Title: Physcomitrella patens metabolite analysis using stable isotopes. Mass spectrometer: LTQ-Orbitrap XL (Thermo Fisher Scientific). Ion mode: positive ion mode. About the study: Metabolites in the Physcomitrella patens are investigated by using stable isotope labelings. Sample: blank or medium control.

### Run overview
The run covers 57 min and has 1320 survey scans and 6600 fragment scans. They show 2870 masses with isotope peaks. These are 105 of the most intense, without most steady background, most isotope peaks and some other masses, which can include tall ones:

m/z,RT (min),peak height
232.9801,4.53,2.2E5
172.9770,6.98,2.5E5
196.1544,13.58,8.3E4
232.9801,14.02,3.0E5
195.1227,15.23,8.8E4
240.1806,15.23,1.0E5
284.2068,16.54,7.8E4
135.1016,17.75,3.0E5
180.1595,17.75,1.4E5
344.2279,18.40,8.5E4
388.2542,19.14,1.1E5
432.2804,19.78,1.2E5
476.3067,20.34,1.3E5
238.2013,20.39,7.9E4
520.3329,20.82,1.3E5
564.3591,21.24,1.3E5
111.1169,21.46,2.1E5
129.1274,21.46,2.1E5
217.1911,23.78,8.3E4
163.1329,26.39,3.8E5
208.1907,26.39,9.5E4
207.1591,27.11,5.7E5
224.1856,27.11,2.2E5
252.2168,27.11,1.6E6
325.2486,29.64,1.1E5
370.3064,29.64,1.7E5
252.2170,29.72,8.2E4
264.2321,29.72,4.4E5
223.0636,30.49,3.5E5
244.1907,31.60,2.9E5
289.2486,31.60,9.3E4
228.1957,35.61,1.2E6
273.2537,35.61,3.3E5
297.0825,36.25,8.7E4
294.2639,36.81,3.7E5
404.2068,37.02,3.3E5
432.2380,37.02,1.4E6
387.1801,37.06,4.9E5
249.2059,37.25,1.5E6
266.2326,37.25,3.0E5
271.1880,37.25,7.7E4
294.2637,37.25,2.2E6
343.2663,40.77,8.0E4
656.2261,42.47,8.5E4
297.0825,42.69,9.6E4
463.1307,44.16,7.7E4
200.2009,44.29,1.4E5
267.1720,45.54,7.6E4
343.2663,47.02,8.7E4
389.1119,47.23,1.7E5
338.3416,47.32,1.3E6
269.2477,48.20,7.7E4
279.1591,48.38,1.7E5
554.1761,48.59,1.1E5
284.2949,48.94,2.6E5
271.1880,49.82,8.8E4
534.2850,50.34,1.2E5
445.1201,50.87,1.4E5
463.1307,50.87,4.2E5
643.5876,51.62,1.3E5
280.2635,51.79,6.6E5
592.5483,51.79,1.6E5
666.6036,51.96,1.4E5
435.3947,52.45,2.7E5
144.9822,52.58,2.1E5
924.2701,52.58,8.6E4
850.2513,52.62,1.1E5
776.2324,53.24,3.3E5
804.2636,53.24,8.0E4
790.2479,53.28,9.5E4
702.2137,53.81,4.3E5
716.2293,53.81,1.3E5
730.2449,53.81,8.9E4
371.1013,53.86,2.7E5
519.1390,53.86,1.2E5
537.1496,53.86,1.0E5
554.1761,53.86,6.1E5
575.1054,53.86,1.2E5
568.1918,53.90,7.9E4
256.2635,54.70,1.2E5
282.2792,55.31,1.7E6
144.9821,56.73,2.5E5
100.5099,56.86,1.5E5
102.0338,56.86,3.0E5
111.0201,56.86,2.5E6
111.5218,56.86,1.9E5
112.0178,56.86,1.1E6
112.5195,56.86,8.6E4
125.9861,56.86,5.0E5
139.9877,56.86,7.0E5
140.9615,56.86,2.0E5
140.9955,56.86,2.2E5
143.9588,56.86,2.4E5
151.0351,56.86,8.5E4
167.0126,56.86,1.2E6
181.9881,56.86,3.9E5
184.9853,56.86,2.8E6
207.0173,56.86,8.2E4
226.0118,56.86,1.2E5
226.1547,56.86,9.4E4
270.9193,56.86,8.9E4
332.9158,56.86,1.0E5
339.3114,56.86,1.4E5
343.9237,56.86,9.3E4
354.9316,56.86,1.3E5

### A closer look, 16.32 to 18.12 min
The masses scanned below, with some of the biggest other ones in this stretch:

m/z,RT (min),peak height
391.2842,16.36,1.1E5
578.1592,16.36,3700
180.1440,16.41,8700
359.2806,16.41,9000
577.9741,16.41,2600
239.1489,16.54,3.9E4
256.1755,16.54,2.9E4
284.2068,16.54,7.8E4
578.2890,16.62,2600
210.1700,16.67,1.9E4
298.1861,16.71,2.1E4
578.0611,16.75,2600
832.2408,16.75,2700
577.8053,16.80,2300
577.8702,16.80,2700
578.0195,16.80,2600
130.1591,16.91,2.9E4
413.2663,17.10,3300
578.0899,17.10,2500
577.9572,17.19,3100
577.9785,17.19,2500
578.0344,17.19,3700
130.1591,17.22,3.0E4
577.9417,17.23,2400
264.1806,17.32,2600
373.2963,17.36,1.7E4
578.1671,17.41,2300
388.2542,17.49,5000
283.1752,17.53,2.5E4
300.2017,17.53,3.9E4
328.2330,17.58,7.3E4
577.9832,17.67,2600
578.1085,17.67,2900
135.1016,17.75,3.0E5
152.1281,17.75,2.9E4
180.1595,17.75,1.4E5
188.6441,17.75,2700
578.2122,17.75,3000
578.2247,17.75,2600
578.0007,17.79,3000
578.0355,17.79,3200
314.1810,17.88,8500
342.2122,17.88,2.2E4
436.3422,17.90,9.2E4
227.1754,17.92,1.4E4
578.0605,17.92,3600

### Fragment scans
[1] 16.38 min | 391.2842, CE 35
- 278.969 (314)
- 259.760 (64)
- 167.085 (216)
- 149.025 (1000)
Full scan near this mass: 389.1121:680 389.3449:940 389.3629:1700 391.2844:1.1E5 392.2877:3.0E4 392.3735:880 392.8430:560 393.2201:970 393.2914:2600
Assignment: Best ion formula, uncertain: C24H39O4+. Estimated probability 0.58.
Annotated peaks: 149.025: C8H5O3+; 167.085: C13H11+

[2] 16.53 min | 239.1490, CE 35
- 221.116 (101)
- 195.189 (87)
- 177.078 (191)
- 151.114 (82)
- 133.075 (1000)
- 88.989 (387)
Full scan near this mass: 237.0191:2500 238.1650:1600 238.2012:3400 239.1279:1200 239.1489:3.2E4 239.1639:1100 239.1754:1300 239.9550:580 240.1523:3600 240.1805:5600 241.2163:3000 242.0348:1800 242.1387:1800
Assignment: Ion formula C10H23O6+; adduct and structure open. A better scan would help confirm this. Some main peaks are unassigned, so the spectrum may be mixed.

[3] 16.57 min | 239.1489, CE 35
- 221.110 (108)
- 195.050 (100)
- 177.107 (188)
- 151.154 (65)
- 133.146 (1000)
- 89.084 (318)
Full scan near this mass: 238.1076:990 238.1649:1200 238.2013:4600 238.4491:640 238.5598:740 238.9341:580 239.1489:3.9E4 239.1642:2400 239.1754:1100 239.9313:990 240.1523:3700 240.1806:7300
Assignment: Ion formula C10H23O6+; adduct and structure open. A better scan would help confirm this. Some main peaks are unassigned, so the spectrum may be mixed.

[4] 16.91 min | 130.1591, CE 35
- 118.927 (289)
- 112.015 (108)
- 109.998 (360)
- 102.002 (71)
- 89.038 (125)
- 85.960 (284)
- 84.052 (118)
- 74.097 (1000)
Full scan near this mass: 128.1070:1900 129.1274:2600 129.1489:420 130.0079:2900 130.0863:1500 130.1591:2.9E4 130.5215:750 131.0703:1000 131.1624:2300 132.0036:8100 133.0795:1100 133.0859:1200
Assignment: Ion formula C8H20N+; adduct and structure open. Some main peaks are unassigned, so the spectrum may be mixed.

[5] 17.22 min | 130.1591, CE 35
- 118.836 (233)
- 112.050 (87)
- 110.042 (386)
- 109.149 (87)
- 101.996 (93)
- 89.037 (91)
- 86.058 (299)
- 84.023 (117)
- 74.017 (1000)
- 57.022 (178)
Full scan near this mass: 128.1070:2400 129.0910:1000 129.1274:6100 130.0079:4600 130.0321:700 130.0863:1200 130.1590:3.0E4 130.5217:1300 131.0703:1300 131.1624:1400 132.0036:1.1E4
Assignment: Best ion formula, uncertain: C8H20N+. Some main peaks are unassigned, so the spectrum may be mixed.

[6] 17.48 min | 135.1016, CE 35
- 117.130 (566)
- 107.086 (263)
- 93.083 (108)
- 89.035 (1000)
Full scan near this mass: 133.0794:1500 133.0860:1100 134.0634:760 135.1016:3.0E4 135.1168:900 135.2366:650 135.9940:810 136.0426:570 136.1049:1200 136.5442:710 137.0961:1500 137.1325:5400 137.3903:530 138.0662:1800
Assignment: Best ion formula, uncertain: C6H15O3+. Some main peaks are unassigned, so the spectrum may be mixed.

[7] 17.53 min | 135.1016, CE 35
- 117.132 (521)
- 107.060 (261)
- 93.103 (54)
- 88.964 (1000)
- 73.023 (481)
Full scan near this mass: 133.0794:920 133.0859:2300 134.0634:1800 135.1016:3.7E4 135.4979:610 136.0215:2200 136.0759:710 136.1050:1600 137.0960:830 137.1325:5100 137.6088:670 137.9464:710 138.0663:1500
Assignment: Best ion formula, uncertain: C6H15O3+. Some main peaks are unassigned, so the spectrum may be mixed.

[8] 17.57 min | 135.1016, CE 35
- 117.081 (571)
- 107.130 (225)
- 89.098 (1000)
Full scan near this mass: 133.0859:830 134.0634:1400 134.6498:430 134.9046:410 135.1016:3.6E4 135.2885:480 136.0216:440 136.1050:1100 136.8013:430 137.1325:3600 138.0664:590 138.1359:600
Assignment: Best ion formula, uncertain: C6H15O3+. Estimated probability 0.63.
Annotated peaks: 89.098: C5H13O+ (loss of CH2O2)
Possible structures for C6H14O3 [M+H]+ (probability): Diglyme, COCCOCCOC: 0.49; not listed: 0.51

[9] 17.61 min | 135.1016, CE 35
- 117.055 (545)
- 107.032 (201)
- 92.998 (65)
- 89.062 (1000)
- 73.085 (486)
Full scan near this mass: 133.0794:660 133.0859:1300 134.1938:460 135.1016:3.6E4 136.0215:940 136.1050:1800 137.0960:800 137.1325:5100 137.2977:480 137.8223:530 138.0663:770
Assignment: Best ion formula, uncertain: C6H15O3+. Some main peaks are unassigned, so the spectrum may be mixed.

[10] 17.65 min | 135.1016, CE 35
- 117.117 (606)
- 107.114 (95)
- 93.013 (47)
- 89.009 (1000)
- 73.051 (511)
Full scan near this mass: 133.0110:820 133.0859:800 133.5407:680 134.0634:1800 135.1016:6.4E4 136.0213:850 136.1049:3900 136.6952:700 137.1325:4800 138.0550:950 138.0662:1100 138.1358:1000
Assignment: Best ion formula, uncertain: C6H15O3+. Some main peaks are unassigned, so the spectrum may be mixed.

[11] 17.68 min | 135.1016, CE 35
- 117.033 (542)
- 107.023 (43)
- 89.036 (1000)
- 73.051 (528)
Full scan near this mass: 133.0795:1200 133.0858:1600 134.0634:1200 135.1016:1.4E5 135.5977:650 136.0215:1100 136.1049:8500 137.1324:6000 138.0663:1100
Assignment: Best ion formula, uncertain: C6H15O3+. Some main peaks are unassigned, so the spectrum may be mixed.

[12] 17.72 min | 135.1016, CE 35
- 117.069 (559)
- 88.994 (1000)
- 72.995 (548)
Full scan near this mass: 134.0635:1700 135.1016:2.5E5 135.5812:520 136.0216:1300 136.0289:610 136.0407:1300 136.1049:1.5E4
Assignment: Best ion formula, uncertain: C6H15O3+. Some main peaks are unassigned, so the spectrum may be mixed.

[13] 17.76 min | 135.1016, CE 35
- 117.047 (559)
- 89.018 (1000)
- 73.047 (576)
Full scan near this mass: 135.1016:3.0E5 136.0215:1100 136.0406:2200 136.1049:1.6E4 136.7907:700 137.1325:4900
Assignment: Best ion formula, uncertain: C6H15O3+. A better scan would help confirm this. Some main peaks are unassigned, so the spectrum may be mixed.

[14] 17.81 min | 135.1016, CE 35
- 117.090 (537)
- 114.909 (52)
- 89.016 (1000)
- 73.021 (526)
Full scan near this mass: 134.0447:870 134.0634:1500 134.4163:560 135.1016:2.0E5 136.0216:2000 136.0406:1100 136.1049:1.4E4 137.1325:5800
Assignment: Best ion formula, uncertain: C6H15O3+. Some main peaks are unassigned, so the spectrum may be mixed.

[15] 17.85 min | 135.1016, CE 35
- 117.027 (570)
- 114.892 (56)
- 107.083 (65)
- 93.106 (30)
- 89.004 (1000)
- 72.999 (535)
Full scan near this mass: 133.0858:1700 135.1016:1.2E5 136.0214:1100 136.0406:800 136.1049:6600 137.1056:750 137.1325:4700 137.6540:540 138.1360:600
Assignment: Best ion formula, uncertain: C6H15O3+. Some main peaks are unassigned, so the spectrum may be mixed.

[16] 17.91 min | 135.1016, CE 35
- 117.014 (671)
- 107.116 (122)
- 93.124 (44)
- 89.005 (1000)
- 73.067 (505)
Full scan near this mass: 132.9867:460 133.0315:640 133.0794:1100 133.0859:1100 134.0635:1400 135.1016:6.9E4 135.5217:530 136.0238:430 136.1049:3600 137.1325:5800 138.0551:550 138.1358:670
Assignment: Ion formula C6H15O3+; adduct and structure open. A better scan would help confirm this. Some main peaks are unassigned, so the spectrum may be mixed.

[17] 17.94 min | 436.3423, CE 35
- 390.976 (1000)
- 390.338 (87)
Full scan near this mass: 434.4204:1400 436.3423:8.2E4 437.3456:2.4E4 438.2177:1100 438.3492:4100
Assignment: Best ion formula, uncertain: C26H46NO4+. Some main peaks are unassigned, so the spectrum may be mixed.

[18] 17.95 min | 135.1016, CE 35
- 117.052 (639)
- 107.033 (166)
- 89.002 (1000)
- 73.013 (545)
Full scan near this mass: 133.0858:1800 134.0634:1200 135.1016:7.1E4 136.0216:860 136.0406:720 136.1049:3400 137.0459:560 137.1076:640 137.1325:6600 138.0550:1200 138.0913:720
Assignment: Ion formula C6H15O3+; adduct and structure open. A better scan would help confirm this. Some main peaks are unassigned, so the spectrum may be mixed.

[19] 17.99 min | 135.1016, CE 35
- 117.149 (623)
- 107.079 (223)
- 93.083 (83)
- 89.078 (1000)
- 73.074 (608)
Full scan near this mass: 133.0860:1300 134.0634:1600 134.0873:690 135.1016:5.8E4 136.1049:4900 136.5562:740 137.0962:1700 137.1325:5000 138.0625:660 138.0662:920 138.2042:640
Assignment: Ion formula C6H15O3+; adduct and structure open. A better scan would help confirm this. Some main peaks are unassigned, so the spectrum may be mixed.

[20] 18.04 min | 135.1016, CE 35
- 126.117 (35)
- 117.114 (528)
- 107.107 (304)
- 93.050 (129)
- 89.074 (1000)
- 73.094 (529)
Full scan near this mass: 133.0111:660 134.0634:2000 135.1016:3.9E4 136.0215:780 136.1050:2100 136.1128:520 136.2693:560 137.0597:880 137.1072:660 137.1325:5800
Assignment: Ion formula C6H15O3+; adduct and structure open. A better scan would help confirm this. Some main peaks are unassigned, so the spectrum may be mixed.

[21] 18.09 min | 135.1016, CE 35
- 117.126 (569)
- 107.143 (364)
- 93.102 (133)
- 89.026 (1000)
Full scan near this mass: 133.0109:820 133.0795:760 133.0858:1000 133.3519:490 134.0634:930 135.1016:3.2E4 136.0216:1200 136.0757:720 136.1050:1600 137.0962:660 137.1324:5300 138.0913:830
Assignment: Best ion formula, uncertain: C6H15O3+. Some main peaks are unassigned, so the spectrum may be mixed.

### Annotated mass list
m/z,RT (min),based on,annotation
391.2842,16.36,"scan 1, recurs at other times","tentatively C24H39O4+ (perhaps background, or a peak's tail)"
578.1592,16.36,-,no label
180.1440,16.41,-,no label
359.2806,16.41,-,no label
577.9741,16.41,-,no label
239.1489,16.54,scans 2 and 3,"probably C10H23O6+ (the spectrum may be mixed), in a PEG-type series, so probably a contaminant"
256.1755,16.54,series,"probably an ethoxylated polymer, in a series 44.026 Da apart in neutral mass"
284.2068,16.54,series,"probably an ethoxylated polymer, in a series 44.026 Da apart in neutral mass"
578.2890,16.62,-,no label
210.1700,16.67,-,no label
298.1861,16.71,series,"probably an ethoxylated polymer, in a series 44.026 Da apart in neutral mass"
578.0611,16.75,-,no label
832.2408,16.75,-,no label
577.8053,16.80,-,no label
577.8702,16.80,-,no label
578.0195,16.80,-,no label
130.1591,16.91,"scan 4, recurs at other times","probably C8H20N+ (the spectrum may be mixed) (perhaps background, or a peak's tail)"
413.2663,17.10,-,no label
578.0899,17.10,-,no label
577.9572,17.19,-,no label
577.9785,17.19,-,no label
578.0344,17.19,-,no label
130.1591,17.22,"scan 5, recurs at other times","tentatively C8H20N+ (the spectrum may be mixed) (perhaps background, or a peak's tail)"
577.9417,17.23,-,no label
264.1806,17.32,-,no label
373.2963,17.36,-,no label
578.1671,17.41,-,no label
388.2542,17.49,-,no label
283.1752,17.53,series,"probably an ethoxylated polymer, in a series 44.026 Da apart in neutral mass"
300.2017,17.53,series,"probably an ethoxylated polymer, in a series 44.026 Da apart in neutral mass"
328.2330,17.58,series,"probably an ethoxylated polymer, in a series 44.026 Da apart in neutral mass"
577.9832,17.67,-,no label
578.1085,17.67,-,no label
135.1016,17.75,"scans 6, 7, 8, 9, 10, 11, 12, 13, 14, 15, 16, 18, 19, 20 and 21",tentatively C6H15O3+ (the spectrum may be mixed)
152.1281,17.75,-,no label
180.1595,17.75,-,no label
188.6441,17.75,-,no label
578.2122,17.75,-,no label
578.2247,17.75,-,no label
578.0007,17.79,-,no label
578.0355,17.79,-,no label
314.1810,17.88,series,"probably an ethoxylated polymer, in a series 44.026 Da apart in neutral mass"
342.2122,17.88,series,"probably an ethoxylated polymer, in a series 44.026 Da apart in neutral mass"
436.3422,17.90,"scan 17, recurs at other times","tentatively C26H46NO4+ (the spectrum may be mixed) (perhaps background, or a peak's tail)"
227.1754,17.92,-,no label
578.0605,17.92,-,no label